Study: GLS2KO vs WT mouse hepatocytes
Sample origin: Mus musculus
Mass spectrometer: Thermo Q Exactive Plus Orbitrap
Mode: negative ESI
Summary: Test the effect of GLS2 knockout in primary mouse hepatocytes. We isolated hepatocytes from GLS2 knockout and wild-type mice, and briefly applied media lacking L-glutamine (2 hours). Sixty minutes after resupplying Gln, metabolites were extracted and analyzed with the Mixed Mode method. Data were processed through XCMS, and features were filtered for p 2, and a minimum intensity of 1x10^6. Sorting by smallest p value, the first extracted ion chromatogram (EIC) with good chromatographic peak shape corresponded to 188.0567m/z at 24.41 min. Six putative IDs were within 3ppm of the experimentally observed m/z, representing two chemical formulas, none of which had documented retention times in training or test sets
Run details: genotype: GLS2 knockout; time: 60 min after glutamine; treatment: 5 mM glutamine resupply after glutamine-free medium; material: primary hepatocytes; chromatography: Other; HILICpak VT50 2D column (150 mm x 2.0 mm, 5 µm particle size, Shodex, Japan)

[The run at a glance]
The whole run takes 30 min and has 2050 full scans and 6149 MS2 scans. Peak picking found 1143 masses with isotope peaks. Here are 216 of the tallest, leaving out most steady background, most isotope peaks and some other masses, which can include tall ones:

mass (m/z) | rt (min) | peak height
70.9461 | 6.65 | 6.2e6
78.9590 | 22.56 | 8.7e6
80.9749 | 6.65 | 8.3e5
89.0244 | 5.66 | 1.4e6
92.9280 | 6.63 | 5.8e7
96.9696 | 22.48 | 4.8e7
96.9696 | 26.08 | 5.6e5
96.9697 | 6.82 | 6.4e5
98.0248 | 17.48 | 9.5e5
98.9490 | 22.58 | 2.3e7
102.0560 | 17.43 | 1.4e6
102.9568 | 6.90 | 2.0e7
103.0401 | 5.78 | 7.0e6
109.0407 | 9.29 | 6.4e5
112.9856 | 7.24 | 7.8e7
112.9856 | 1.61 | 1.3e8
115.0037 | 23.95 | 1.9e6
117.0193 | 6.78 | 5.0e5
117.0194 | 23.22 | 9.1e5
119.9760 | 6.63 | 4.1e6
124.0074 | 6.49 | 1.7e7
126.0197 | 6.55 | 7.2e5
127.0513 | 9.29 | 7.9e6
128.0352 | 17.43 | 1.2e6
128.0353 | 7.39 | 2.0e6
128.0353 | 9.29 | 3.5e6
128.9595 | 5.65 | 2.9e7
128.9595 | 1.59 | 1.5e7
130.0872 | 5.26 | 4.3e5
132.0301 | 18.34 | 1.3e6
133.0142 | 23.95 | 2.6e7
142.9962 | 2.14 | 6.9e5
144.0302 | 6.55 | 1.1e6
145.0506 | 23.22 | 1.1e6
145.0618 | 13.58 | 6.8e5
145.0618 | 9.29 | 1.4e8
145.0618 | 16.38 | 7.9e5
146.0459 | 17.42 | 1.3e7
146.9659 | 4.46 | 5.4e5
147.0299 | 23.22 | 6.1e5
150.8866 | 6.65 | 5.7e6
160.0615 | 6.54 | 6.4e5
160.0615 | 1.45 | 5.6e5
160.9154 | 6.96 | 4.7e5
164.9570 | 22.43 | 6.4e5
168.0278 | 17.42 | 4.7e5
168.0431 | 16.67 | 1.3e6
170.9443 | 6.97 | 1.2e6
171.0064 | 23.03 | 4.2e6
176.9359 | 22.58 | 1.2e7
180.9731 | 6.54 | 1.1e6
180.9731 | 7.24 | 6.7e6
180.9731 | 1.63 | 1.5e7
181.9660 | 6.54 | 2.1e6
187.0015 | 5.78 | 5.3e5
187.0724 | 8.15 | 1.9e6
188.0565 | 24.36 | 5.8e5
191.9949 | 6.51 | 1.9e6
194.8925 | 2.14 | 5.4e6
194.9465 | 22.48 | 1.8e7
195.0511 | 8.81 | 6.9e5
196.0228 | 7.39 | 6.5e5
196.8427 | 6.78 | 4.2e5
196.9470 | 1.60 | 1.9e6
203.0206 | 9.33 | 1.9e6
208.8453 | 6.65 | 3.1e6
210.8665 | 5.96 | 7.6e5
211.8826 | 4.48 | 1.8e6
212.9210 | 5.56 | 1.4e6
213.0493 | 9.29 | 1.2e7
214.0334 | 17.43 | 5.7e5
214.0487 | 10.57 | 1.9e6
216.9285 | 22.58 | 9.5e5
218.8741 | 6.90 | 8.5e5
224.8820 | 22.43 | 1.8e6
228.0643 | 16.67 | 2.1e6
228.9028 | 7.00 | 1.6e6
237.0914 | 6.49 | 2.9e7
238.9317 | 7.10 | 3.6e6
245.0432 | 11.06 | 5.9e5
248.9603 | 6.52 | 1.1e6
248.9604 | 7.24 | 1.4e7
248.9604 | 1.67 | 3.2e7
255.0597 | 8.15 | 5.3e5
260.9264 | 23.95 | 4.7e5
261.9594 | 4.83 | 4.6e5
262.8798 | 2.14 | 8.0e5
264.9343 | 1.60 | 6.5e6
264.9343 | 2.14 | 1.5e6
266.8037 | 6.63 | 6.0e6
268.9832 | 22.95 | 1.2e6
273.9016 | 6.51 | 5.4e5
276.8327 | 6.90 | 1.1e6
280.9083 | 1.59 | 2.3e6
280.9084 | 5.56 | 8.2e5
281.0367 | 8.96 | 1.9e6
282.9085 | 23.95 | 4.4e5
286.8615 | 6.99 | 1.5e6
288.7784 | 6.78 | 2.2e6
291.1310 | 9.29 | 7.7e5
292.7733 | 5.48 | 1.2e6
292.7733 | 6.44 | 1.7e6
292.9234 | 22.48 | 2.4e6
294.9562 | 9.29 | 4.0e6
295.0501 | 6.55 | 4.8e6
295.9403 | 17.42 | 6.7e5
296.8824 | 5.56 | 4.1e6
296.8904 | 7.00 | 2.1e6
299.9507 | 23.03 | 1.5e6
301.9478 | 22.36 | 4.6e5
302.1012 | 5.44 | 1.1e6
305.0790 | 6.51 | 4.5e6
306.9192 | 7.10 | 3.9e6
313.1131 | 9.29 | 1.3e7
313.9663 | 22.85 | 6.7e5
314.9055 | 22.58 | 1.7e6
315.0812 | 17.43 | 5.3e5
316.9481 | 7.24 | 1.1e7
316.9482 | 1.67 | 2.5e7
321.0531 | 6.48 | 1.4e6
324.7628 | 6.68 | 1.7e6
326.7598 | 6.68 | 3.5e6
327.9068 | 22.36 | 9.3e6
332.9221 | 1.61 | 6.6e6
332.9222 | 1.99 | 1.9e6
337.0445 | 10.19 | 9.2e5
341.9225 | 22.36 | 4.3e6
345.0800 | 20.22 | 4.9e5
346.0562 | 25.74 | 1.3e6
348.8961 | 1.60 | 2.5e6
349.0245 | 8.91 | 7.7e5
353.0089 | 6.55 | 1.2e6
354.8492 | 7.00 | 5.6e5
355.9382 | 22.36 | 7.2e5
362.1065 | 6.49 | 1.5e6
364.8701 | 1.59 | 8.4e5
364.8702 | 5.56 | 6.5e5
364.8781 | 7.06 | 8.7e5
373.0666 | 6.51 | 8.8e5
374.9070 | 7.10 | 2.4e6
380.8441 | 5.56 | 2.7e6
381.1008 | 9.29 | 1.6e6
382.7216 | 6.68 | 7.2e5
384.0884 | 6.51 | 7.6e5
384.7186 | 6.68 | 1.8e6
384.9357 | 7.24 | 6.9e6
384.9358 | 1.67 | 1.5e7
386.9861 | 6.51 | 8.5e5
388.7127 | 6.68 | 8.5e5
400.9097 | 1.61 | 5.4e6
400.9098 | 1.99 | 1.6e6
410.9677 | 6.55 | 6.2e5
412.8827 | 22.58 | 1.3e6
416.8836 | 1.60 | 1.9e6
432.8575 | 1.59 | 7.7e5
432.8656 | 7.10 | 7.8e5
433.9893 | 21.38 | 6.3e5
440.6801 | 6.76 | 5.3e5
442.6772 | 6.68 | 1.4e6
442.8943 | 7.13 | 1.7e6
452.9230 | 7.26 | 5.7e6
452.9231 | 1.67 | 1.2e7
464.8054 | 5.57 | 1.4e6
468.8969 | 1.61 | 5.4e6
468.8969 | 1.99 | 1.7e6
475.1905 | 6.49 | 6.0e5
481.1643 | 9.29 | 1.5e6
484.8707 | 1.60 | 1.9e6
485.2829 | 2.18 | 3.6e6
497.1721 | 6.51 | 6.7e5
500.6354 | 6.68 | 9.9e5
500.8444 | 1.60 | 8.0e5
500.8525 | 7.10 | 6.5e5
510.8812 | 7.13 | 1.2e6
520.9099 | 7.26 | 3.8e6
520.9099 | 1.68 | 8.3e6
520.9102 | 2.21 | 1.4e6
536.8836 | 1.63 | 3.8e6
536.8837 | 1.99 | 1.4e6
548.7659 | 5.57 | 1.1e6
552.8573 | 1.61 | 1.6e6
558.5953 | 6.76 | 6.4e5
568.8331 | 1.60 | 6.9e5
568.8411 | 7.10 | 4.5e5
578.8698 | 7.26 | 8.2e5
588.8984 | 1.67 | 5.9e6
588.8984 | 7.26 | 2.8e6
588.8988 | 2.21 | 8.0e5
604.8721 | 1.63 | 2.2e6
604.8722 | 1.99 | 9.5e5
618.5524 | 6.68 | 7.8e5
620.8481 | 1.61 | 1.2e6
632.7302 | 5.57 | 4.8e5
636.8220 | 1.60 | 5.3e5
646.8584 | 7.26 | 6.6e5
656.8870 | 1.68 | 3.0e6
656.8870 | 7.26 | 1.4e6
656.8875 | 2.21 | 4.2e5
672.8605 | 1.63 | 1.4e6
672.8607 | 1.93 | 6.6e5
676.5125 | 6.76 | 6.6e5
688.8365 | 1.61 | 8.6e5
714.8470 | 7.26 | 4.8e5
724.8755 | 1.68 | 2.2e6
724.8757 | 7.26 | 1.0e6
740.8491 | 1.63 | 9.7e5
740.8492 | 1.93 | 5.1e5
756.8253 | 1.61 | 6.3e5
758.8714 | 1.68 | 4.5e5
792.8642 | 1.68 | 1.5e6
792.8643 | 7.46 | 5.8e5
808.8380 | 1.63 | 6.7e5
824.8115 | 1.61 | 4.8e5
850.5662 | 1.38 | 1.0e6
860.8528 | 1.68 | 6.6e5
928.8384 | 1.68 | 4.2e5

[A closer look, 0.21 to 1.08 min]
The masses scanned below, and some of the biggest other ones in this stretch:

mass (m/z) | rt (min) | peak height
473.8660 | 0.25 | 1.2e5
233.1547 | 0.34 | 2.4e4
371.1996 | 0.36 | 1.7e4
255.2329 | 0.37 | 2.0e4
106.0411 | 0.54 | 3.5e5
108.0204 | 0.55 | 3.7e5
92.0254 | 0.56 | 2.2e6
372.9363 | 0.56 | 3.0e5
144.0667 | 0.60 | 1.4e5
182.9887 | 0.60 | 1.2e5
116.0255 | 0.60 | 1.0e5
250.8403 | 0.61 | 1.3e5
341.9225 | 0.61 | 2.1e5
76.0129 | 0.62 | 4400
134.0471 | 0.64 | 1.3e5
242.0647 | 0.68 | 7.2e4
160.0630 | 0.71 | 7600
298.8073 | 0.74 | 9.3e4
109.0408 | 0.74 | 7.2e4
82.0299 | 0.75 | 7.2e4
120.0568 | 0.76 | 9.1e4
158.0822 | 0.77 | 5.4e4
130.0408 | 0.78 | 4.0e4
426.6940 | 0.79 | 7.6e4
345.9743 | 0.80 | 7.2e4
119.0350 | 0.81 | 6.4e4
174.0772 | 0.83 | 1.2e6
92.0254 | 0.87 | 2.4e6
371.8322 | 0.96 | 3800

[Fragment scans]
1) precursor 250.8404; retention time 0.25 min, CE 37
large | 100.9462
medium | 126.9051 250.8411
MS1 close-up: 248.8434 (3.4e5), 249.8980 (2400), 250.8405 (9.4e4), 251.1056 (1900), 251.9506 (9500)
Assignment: Reads as inorganic or metal-containing ion. Estimated probability 0.65.

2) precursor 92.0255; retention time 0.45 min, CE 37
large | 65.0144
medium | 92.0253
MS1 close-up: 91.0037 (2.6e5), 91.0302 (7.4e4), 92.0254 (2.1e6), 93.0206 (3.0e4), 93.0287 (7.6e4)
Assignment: C4H2N3-; most likely C4H3N3 as [M-H]-. No structure assigned. Estimated probability 0.99. Likely class: Organonitrogen compounds.
Peak assignments: 65.0144 C3HN2- loss of HCN; 92.0253 C4H2N3- precursor
Candidates for C4H3N3 [M-H]-, with the chance of each: 2-(aminomethylidene)propanedinitrile, N#CC(C#N)=CN 29%; 2-aminobut-2-enedinitrile, N#CC=C(N)C#N 5%; 1H-pyrazole-4-carbonitrile, N#Cc1cn[nH]c1 4%; not listed 62%

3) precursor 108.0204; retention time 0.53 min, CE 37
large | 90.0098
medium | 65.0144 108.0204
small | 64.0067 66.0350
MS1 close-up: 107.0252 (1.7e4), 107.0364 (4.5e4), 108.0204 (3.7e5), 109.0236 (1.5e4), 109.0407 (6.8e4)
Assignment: C4H2N3O-; most likely C4H3N3O as [M-H]-. No structure assigned. Estimated probability 0.98.
Peak assignments: 65.0144 C3HN2- loss of HNCO; 90.0098 C4N3- loss of H2O; 108.0204 C4H2N3O- precursor
Candidates for C4H3N3O [M-H]-, with the chance of each: 2-[amino(hydroxy)methylidene]propanedinitrile, N#CC(C#N)=C(N)O 20%; N#CCC(C#N)=NO (in silico) 11%; 2-[(hydroxyamino)methylidene]propanedinitrile, N#CC(C#N)=CNO 7%; not listed 62%

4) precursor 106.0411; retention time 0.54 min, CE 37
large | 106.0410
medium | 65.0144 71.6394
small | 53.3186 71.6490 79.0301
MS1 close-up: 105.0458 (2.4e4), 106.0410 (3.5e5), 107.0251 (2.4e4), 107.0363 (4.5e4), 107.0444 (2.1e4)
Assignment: C5H4N3-; most likely C5H5N3 as [M-H]-. No structure assigned. Estimated probability 0.99.
Peak assignments: 65.0144 C3HN2- loss of C2H3N; 79.0301 C4H3N2- loss of HCN; 106.0410 C5H4N3- precursor

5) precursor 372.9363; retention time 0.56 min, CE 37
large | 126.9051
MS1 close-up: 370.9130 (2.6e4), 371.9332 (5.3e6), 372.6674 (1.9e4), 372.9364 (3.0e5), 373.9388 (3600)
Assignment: Reads as inorganic or metal-containing ion. Estimated probability 0.65.

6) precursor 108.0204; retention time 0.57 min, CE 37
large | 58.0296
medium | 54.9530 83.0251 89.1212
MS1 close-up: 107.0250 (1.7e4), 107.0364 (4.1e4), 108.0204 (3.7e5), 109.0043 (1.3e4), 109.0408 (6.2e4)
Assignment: Composition C4H2N3O-; not identified further. This scan alone may not settle the call. Much of the strong signal is not assigned to this ion.

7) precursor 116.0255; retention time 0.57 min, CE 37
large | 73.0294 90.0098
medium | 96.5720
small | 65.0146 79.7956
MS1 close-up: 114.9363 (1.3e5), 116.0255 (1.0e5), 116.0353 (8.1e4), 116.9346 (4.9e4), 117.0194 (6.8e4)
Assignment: Ion formula probably C6H2N3-. Much of the strong signal is not assigned to this ion. The spectrum may be mixed.

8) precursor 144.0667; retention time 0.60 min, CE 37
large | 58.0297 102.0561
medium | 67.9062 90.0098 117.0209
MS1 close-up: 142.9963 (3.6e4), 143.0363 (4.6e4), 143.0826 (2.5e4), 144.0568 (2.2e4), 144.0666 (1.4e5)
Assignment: C6H10NO3-; most likely C6H11NO3 as [M-H]-. No structure assigned. Estimated probability 0.99. Likely class: Carboxylic acids and derivatives.
Peak assignments: 58.0297 C2H4NO- loss of C4H6O2; 102.0561 C4H8NO2- loss of C2H2O
Candidates for C6H11NO3 [M-H]-, with the chance of each: 4-acetamidobutanoate, CC(=O)NCCCC(=O)O 31%; 3-acetamidobutanoic acid, CC(=O)NC(C)CC(=O)O 12%; 2-acetamidobutanoic acid, CCC(NC(C)=O)C(=O)O 6%; not listed 51%

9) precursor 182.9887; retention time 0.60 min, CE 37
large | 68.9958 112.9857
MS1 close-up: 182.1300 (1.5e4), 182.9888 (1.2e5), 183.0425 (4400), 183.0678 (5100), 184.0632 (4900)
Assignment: Composition C3HF6O2-; not identified further. Estimated probability 0.99. Likely class: Organooxygen compounds.
Peak assignments: 68.9958 CF3-; 112.9857 C2F3O2- loss of CHF3

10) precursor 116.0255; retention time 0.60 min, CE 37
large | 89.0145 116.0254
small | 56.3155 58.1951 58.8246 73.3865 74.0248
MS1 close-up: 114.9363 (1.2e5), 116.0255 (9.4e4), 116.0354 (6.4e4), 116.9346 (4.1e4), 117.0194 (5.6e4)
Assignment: C6H2N3-; most likely C6H3N3 as [M-H]-. No structure assigned. Estimated probability 0.98. The spectrum may be mixed.
Candidates for C6H3N3 [M-H]-, with the chance of each: prop-1-ene-1,1,3-tricarbonitrile, N#CCC=C(C#N)C#N 10%; 1H-pyrrole-3,4-dicarbonitrile, N#Cc1c[nH]cc1C#N 4%; 1H-pyrrole-2,3-dicarbonitrile, N#Cc1cc[nH]c1C#N 3%; not listed 83%

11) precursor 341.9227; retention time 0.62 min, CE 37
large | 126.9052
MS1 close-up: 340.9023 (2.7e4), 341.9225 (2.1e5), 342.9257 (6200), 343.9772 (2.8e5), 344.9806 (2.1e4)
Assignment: Reads as inorganic or metal-containing ion. Estimated probability 0.65.

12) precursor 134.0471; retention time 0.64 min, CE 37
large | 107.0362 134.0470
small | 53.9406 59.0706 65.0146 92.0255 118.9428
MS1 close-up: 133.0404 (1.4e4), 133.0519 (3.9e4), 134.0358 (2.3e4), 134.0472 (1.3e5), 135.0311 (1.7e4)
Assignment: Composition C5H4N5-; not identified further. Estimated probability 1.00.
Peak assignments: 65.0146 C3HN2- loss of C2H3N3; 92.0255 C4H2N3- loss of CH2N2; 107.0362 C4H3N4- loss of HCN; 134.0470 C5H4N5- precursor

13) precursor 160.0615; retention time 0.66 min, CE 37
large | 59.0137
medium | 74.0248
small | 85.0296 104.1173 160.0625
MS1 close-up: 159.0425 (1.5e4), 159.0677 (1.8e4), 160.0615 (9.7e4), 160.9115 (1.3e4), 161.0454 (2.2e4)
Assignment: Composition C6H10NO4-; not identified further. Estimated probability 1.00.
Peak assignments: 59.0137 C2H3O2-; 74.0248 C2H4NO2- loss of C4H6O2; 85.0296 C4H5O2- loss of C2H5NO2; 160.0625 C6H10NO4- precursor

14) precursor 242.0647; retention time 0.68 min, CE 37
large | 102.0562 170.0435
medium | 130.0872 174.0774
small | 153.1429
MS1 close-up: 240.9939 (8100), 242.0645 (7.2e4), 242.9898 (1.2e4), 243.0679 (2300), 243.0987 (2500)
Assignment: C8H13NNaO6-; most likely C7H13NO4 as [M-H+HCOONa]-. No structure assigned. Another ion of the same compound would help confirm this. Estimated probability 0.89.
Peak assignments: 102.0562 C4H8NO2-; 130.0872 C6H12NO2-; 170.0435 C5H9NNaO4- loss of C3H4O2; 174.0774 C7H12NO4- loss of CHNaO2

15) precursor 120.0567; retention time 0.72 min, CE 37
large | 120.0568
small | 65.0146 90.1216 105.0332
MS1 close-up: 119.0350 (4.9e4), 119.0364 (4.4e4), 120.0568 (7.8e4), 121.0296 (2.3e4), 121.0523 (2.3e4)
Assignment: C6H6N3-; most likely C6H7N3 as [M-H]-. No structure assigned. Estimated probability 0.92.
Peak assignments: 65.0146 C3HN2- loss of C3H5N; 105.0332 C5H3N3-•; 120.0568 C6H6N3- precursor
Candidates for C6H7N3 [M-H]-, with the chance of each: 2-(dimethylaminomethylidene)propanedinitrile, CN(C)C=C(C#N)C#N 7%; 3,5-dimethyl-1H-pyrazole-4-carbonitrile, Cc1n[nH]c(C)c1C#N 3%; not listed 90%

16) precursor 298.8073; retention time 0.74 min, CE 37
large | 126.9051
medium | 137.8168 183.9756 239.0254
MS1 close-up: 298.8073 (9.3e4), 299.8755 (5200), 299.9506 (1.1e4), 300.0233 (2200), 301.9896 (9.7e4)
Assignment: Reads as inorganic or metal-containing ion. Estimated probability 0.65.

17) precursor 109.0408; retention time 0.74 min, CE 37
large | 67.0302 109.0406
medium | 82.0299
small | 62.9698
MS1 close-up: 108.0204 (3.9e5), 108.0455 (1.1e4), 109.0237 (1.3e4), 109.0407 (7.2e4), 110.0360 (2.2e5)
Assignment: C5H5N2O-; most likely C5H6N2O as [M-H]-. No structure assigned. Estimated probability 0.99.
Peak assignments: 67.0302 C3H3N2- loss of C2H2O; 82.0299 C4H4NO- loss of HCN; 109.0406 C5H5N2O- precursor
Candidates for C5H6N2O [M-H]-, with the chance of each: 1-Acetylimidazole, CC(=O)n1ccnc1 27%; not listed 73%

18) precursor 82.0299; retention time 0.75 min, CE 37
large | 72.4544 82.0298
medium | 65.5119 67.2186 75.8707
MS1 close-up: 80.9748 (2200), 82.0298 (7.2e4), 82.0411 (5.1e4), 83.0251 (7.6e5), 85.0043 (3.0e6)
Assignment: Composition C4H4NO-; not identified further. Possibly formed in the source.

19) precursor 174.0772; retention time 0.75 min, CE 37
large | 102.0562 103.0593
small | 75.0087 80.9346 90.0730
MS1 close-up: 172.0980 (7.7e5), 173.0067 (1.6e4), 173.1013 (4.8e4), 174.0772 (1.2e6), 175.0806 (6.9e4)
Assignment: C7H12NO4-; most likely C7H13NO4 as [M-H]-. No structure assigned. Much of the strong signal is not assigned to this ion.

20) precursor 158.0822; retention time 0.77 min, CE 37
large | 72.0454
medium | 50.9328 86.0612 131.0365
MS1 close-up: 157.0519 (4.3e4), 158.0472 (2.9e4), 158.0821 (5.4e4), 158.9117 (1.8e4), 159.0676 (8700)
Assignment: C7H12NO3-; most likely C7H13NO3 as [M-H]-. No structure assigned. Estimated probability 0.96.
Peak assignments: 72.0454 C3H6NO- loss of C4H6O2; 86.0612 C4H8NO- loss of C3H4O2

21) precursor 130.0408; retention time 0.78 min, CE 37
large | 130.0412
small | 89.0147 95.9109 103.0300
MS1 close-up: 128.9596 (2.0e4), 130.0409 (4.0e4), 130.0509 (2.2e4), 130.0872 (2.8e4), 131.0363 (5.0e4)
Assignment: C7H4N3-; most likely C7H5N3 as [M-H]-. No structure assigned. Estimated probability 0.90. The spectrum may be mixed.
Candidates for C7H5N3 [M-H]-, with the chance of each: 3-(5-methyl-1H-imidazol-4-yl)prop-2-ynenitrile, Cc1[nH]cnc1C#CC#N 24%; but-2-ene-1,1,4-tricarbonitrile, N#CCC=CC(C#N)C#N 4%; not listed 72%

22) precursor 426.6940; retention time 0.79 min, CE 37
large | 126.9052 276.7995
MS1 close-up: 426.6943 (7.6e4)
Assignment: Reads as inorganic or metal-containing ion. Estimated probability 0.65.

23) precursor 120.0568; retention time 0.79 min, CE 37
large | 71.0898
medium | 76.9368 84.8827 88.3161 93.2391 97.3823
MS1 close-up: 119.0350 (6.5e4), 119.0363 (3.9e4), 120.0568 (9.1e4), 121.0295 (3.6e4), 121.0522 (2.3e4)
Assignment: Composition C6H6N3-; not identified further. This scan alone may not settle the call. Much of the strong signal is not assigned to this ion.

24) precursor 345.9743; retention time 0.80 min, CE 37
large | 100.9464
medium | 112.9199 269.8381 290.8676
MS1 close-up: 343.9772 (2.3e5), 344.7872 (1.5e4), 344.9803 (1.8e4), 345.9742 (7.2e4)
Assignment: Reads as inorganic or metal-containing ion. Estimated probability 0.80.

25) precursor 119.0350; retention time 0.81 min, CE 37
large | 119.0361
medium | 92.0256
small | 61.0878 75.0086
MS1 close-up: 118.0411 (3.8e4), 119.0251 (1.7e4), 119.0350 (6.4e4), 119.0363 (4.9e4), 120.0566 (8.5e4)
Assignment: Composition C4H7O4-; not identified further. The spectrum may be mixed.

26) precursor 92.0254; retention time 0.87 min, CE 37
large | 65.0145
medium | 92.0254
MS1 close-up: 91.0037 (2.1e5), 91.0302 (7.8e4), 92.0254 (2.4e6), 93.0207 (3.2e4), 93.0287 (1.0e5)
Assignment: C4H2N3-; most likely C4H3N3 as [M-H]-. No structure assigned. Estimated probability 0.99. Likely class: Organonitrogen compounds.
Peak assignments: 65.0145 C3HN2- loss of HCN; 92.0254 C4H2N3- precursor
Candidates for C4H3N3 [M-H]-, with the chance of each: 2-(aminomethylidene)propanedinitrile, N#CC(C#N)=CN 29%; 2-aminobut-2-enedinitrile, N#CC=C(N)C#N 5%; 1H-pyrazole-4-carbonitrile, N#Cc1cn[nH]c1 4%; not listed 62%

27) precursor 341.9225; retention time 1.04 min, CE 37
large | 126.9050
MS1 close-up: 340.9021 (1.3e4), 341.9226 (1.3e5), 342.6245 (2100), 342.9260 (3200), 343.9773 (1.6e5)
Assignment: Reads as inorganic or metal-containing ion. Estimated probability 0.65.

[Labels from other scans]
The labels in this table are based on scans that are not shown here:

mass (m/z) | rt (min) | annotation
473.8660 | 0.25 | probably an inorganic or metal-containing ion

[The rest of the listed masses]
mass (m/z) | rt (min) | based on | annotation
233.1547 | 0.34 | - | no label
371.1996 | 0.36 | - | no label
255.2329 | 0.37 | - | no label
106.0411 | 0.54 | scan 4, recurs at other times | probably C5H5N3 [M-H]- (perhaps background, or a peak's tail)
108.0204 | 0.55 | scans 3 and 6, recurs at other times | probably C4H3N3O [M-H]- (perhaps background, or a peak's tail)
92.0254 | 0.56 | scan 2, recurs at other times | probably C4H3N3 [M-H]- (perhaps background, or a peak's tail)
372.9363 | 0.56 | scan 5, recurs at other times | probably an inorganic or metal-containing ion (perhaps background, or a peak's tail)
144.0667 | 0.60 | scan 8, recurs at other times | probably C6H11NO3 [M-H]- (perhaps background, or a peak's tail)
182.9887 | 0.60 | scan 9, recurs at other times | C3HF6O2- (perhaps background, or a peak's tail)
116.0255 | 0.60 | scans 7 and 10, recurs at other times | probably C6H3N3 [M-H]- (the spectrum may be mixed) (perhaps background, or a peak's tail)
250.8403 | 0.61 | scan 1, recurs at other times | probably an inorganic or metal-containing ion (perhaps background, or a peak's tail)
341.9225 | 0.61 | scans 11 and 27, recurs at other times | probably an inorganic or metal-containing ion (perhaps background, or a peak's tail)
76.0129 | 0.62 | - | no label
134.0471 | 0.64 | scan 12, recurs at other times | C5H4N5- (perhaps background, or a peak's tail)
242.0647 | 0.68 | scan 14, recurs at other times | probably C7H13NO4 [M-H+HCOONa]- (perhaps background, or a peak's tail)
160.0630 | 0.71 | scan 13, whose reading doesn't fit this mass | no label
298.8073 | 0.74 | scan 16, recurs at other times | probably an inorganic or metal-containing ion (perhaps background, or a peak's tail)
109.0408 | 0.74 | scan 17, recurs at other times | probably C5H6N2O [M-H]- (perhaps background, or a peak's tail)
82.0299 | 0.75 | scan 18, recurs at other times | probably C4H4NO- (perhaps background, or a peak's tail)
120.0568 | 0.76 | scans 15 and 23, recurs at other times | probably C6H7N3 [M-H]- (perhaps background, or a peak's tail)
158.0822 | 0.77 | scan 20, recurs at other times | probably C7H13NO3 [M-H]- (perhaps background, or a peak's tail)
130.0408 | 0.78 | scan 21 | probably C7H5N3 [M-H]- (the spectrum may be mixed)
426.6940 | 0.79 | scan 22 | probably an inorganic or metal-containing ion
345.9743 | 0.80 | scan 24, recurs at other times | probably an inorganic or metal-containing ion (perhaps background, or a peak's tail)
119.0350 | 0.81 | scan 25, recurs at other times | probably C4H7O4- (the spectrum may be mixed) (perhaps background, or a peak's tail)
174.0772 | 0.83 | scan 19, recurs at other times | probably C7H13NO4 [M-H]- (the spectrum may be mixed) (perhaps background, or a peak's tail)
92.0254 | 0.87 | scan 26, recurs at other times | probably C4H3N3 [M-H]- (perhaps background, or a peak's tail)
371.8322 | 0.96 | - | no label